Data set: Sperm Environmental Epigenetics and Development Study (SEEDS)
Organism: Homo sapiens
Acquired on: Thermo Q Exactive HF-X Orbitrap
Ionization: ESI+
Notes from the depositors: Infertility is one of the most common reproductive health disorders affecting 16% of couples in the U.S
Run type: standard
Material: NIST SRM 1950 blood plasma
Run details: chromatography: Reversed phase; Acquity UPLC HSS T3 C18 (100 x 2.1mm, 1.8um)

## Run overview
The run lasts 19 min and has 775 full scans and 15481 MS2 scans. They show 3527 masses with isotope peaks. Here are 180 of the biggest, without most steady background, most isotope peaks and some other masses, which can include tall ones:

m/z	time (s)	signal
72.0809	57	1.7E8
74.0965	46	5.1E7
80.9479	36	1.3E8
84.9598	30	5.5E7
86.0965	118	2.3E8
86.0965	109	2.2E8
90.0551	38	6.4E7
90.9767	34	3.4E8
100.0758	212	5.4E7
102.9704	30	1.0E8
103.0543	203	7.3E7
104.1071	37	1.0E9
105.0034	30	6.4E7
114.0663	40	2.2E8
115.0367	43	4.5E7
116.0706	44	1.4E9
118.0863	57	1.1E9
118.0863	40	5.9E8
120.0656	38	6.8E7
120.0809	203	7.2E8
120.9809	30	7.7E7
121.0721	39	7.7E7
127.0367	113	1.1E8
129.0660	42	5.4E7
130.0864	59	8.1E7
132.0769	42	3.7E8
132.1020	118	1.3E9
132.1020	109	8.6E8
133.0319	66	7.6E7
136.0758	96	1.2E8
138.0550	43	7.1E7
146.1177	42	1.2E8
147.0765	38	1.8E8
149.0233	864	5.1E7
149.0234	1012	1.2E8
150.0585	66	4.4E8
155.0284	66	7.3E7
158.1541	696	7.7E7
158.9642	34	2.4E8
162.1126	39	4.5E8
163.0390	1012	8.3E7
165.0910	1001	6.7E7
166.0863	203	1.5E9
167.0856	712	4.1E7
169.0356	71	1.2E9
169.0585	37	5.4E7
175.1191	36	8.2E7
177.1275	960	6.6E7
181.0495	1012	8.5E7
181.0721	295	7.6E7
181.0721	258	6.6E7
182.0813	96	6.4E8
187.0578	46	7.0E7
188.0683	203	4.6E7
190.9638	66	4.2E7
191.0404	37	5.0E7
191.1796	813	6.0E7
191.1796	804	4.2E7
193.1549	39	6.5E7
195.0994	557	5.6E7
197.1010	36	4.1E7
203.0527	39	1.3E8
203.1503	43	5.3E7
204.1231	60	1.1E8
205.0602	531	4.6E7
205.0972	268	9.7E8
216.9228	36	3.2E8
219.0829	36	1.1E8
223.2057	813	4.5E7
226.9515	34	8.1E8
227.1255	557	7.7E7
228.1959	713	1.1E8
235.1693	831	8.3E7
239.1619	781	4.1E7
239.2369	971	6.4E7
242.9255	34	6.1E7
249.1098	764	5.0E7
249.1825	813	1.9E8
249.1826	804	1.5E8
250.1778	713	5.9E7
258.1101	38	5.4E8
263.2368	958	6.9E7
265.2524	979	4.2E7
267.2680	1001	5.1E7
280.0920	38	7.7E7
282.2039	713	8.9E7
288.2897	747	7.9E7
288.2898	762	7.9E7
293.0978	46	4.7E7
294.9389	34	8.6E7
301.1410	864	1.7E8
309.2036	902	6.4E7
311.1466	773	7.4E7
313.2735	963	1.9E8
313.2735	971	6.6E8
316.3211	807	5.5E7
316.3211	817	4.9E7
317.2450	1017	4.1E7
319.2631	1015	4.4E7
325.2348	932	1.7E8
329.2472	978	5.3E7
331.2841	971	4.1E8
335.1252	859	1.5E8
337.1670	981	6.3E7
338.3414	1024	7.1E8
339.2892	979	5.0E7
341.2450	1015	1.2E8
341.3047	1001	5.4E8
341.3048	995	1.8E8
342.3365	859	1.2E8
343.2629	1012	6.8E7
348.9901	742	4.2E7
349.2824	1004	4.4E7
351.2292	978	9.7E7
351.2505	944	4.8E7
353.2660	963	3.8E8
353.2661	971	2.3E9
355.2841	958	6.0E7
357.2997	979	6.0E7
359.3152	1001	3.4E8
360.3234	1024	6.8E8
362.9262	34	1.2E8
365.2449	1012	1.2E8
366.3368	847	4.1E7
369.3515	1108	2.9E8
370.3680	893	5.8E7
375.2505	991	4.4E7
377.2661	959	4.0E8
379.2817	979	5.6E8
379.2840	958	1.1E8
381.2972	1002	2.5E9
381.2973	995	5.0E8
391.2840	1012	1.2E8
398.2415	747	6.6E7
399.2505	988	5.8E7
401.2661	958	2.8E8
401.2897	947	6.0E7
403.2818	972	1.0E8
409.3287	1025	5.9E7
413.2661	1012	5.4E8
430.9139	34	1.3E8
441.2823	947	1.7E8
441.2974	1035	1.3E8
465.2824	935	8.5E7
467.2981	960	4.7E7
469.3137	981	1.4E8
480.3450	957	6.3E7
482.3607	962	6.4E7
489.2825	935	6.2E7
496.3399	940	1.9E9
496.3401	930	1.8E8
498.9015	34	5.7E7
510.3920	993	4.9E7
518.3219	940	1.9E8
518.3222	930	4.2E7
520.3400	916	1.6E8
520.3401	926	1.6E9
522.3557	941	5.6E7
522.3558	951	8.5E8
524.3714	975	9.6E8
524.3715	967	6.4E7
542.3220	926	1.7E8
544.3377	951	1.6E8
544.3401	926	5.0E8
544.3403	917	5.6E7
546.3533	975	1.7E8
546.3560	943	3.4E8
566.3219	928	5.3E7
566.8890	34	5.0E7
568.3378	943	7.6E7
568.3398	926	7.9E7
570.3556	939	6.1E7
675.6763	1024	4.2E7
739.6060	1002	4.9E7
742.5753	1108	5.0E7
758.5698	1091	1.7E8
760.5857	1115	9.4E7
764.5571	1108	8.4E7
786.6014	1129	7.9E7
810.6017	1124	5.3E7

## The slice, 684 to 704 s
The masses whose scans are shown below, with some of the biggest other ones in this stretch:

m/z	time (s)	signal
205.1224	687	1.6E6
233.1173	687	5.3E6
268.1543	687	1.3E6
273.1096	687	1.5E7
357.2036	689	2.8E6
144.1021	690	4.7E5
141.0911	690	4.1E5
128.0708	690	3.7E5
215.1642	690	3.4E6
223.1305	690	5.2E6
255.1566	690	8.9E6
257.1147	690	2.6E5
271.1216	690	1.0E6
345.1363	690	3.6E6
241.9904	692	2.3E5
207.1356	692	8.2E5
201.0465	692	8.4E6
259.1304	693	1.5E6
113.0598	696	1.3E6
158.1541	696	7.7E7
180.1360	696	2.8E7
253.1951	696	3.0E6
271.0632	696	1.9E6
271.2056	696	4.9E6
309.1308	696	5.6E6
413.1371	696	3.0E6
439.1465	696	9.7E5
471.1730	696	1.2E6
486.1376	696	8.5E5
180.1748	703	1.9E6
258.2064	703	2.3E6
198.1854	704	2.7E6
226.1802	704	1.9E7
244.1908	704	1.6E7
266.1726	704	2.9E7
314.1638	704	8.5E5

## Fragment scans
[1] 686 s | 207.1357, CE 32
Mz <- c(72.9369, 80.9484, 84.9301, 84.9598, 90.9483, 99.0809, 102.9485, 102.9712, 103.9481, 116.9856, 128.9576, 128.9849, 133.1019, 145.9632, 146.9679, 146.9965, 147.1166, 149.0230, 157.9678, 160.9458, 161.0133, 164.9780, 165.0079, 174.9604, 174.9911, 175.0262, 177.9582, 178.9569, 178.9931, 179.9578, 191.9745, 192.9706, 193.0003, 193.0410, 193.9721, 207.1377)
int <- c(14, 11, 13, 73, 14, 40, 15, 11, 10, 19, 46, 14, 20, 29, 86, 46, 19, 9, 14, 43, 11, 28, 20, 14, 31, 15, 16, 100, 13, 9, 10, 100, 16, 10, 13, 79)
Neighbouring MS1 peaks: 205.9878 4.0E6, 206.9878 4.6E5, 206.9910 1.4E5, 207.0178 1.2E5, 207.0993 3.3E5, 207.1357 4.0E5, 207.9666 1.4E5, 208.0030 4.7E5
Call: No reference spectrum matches. Formula: undetermined. Small ions: 99.0809 C6H11O+. The spectrum may be mixed.

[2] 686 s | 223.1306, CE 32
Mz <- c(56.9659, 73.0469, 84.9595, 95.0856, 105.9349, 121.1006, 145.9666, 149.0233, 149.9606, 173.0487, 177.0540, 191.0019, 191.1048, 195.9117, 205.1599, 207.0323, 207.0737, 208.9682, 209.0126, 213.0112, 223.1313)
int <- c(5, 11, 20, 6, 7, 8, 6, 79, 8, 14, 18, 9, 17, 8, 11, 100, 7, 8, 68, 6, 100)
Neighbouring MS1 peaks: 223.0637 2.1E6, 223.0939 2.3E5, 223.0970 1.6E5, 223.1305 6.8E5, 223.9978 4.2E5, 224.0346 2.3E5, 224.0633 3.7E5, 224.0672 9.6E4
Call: Likely siloxane background ion. Confidence 0.95. The spectrum may be mixed.

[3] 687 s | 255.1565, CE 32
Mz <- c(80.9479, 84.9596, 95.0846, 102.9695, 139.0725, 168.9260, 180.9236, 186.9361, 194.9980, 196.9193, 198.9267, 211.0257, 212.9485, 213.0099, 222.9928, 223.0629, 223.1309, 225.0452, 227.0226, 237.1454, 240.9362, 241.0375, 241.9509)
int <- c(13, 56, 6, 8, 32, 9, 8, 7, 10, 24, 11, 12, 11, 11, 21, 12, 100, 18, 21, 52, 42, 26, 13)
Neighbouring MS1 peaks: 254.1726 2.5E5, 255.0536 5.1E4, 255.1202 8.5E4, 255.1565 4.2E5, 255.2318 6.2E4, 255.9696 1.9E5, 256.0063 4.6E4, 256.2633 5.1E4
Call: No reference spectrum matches. Formula: undetermined. Losses from the precursor: H2O to 237.1454, CH4O to 223.1309.

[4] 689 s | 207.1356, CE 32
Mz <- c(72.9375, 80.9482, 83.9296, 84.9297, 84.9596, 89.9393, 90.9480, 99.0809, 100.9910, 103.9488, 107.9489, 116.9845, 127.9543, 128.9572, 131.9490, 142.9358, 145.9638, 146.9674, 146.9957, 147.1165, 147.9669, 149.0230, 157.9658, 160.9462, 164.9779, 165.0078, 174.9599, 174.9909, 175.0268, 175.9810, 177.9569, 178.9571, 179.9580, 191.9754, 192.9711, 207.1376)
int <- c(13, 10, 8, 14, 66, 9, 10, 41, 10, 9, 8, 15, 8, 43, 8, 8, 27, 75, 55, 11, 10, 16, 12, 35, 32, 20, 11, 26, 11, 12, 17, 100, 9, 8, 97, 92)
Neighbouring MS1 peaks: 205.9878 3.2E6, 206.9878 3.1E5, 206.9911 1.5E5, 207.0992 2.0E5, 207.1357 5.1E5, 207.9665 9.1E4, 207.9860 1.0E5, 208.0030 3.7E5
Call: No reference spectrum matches. Formula: undetermined. Small ions: 99.0809 C6H11O+. The spectrum may be mixed.

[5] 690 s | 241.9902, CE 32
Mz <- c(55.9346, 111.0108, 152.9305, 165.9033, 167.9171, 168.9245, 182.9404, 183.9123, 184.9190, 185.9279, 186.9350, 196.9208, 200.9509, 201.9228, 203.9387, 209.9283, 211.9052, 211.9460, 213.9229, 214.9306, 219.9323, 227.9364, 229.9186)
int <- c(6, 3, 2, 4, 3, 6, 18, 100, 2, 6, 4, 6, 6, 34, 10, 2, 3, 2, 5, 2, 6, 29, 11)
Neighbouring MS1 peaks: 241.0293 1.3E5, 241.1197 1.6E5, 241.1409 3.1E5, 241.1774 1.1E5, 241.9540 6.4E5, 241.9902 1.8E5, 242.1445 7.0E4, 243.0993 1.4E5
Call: Likely inorganic or metal-containing ion. Confidence 0.80. The spectrum may be mixed.

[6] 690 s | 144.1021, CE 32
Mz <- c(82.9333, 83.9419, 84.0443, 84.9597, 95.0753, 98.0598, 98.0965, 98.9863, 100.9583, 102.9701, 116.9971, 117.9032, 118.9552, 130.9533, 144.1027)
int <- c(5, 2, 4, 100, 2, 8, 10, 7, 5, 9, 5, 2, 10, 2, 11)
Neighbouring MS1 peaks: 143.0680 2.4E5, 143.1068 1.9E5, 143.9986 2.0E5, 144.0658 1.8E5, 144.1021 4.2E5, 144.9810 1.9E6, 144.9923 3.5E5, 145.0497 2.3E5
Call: Best ion formula, uncertain: C7H14NO2+. The call may need more than this one scan. Much of the strong signal is not assigned to this ion. The spectrum may be mixed.

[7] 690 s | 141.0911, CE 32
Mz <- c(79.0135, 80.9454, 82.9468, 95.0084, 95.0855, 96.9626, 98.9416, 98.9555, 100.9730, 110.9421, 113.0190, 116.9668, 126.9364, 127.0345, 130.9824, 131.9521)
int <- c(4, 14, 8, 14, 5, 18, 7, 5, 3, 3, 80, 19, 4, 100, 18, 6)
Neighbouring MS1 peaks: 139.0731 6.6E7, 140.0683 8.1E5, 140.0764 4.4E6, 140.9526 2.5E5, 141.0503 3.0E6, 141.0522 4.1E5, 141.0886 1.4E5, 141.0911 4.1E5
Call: Best ion formula, uncertain: C8H13O2+. The call may need more than this one scan. Much of the strong signal is not assigned to this ion. The spectrum may be mixed.

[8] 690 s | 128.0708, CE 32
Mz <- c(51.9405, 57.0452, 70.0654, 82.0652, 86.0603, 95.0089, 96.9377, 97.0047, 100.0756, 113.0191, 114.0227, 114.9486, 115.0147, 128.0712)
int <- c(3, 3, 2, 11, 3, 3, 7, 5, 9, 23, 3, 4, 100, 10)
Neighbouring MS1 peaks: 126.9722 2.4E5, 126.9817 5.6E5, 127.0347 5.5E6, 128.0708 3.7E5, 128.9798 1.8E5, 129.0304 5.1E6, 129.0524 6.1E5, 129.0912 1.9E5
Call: Composition C6H10NO2+; not identified further. This scan alone may not settle the call. Much of the strong signal is not assigned to this ion. The spectrum may be mixed.

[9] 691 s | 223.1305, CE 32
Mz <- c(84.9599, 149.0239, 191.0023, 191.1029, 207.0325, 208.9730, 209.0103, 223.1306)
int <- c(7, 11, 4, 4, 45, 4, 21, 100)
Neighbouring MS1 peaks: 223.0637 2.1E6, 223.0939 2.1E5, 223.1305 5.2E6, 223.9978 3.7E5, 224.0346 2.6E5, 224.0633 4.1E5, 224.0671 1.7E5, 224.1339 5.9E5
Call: Likely siloxane background ion. Confidence 0.95.

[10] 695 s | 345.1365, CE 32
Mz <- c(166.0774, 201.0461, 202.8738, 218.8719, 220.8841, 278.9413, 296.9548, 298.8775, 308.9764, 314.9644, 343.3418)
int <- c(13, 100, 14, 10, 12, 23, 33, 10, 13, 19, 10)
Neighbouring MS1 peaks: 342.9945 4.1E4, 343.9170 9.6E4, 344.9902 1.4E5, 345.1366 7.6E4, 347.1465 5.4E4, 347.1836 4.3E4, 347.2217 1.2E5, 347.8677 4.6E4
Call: Composition C19H22ClN2O2+; not identified further. This scan alone may not settle the call. The spectrum may be mixed.

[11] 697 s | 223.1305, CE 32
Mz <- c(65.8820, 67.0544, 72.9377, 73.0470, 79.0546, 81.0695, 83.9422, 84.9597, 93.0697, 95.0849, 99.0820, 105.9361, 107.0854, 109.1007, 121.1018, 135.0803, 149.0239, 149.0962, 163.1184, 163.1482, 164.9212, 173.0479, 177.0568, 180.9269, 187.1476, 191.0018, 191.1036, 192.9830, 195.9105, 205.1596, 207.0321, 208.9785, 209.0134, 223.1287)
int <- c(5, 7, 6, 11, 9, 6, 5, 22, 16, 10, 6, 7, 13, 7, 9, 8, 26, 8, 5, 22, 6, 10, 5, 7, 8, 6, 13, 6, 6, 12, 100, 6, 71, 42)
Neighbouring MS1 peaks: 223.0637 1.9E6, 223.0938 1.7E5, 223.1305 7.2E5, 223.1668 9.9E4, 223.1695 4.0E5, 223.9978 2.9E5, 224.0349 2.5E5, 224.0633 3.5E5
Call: Likely siloxane background ion. This scan alone may not settle the call. Confidence 0.93. The spectrum may be mixed.

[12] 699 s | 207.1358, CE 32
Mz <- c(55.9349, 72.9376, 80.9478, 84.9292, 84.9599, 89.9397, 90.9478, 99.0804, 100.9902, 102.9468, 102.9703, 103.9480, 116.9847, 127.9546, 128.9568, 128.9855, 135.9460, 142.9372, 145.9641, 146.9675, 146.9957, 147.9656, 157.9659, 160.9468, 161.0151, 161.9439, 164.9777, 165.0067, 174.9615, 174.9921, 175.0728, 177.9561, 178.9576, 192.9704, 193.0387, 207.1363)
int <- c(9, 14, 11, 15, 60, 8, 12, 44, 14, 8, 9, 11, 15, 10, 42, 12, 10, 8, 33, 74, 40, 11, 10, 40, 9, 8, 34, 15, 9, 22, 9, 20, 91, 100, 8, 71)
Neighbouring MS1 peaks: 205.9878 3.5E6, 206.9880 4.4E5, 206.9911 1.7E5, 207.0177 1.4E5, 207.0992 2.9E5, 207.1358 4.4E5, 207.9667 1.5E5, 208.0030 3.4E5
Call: Best ion formula, uncertain: C11H20NaO2+. This ion alone may not settle the call. Much of the strong signal is not assigned to this ion. The spectrum may be mixed.

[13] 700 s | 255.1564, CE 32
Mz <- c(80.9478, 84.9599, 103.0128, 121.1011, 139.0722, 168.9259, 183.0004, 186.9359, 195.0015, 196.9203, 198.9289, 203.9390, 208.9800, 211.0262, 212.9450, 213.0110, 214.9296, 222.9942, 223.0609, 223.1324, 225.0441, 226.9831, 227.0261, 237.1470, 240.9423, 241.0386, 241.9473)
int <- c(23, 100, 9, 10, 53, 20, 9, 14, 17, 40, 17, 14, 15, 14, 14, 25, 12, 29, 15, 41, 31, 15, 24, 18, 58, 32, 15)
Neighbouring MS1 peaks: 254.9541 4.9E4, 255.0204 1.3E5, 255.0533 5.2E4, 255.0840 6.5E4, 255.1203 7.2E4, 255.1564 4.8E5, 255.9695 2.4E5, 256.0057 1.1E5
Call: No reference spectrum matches. Formula: undetermined. Losses from the precursor: H2O to 237.1470.

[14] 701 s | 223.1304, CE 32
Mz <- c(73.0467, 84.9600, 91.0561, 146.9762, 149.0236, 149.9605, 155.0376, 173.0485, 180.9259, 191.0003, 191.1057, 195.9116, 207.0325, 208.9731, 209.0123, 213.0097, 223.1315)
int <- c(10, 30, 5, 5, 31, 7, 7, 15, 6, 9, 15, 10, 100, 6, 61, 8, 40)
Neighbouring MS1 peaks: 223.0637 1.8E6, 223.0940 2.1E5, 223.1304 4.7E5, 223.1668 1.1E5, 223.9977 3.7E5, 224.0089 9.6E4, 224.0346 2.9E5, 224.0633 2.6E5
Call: Likely siloxane background ion. Confidence 0.95. The spectrum may be mixed.

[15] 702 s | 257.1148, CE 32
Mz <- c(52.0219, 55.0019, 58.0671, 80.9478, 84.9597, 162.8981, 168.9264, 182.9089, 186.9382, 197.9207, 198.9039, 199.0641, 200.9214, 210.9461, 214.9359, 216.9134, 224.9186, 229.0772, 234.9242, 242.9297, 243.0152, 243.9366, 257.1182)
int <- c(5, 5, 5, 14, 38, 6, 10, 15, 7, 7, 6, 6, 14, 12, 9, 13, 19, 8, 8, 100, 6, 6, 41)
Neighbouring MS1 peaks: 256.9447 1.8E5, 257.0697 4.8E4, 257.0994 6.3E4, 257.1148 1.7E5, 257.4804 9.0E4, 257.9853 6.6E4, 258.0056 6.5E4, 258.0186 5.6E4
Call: Likely inorganic or metal-containing ion. Confidence 0.80. The spectrum may be mixed.

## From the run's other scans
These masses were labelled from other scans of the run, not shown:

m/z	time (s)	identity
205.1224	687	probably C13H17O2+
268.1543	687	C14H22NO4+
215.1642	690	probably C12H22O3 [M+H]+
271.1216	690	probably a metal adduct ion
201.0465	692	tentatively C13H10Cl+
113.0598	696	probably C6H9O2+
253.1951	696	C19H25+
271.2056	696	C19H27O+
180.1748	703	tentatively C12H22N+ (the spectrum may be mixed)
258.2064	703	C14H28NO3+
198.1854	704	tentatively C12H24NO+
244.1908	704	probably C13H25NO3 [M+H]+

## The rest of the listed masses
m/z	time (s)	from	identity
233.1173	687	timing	probably [M+H-H2O]+ of the molecule that gives 268.1543 (C14H18O4)
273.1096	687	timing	probably [M+Na]+ of the molecule that gives 268.1543 (C14H18O4)
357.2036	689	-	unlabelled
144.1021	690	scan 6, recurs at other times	tentatively C7H14NO2+ (the spectrum may be mixed) (perhaps background, or a peak's tail)
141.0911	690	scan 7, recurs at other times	tentatively C8H13O2+ (the spectrum may be mixed) (perhaps background, or a peak's tail)
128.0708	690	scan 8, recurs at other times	probably C6H10NO2+ (the spectrum may be mixed) (perhaps background, or a peak's tail)
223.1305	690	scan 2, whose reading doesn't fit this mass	unlabelled
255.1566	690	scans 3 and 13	unlabelled
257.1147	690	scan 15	probably an inorganic or metal-containing ion
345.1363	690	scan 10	probably C19H22ClN2O2+ (the spectrum may be mixed)
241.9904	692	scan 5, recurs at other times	probably an inorganic or metal-containing ion (perhaps background, or a peak's tail)
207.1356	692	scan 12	tentatively C11H20NaO2+ (the spectrum may be mixed)
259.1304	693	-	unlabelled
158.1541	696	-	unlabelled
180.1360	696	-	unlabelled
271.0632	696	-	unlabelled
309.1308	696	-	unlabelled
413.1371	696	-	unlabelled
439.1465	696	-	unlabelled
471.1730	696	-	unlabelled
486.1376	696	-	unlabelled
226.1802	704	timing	probably [M+H-H2O]+ of the molecule that gives 244.1908 (C13H25NO3)
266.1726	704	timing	probably [M+Na]+ of the molecule that gives 244.1908 (C13H25NO3)
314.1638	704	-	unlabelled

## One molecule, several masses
- At 687 s, 3 masses probably come from one molecule, C14H18O4: 268.1543 [M+NH4]+, 273.1096 [M+Na]+ and 233.1173 [M+H-H2O]+.
- At 704 s, 3 masses probably come from one molecule, C13H25NO3: 244.1908 [M+H]+, 266.1726 [M+Na]+ and 226.1802 [M+H-H2O]+.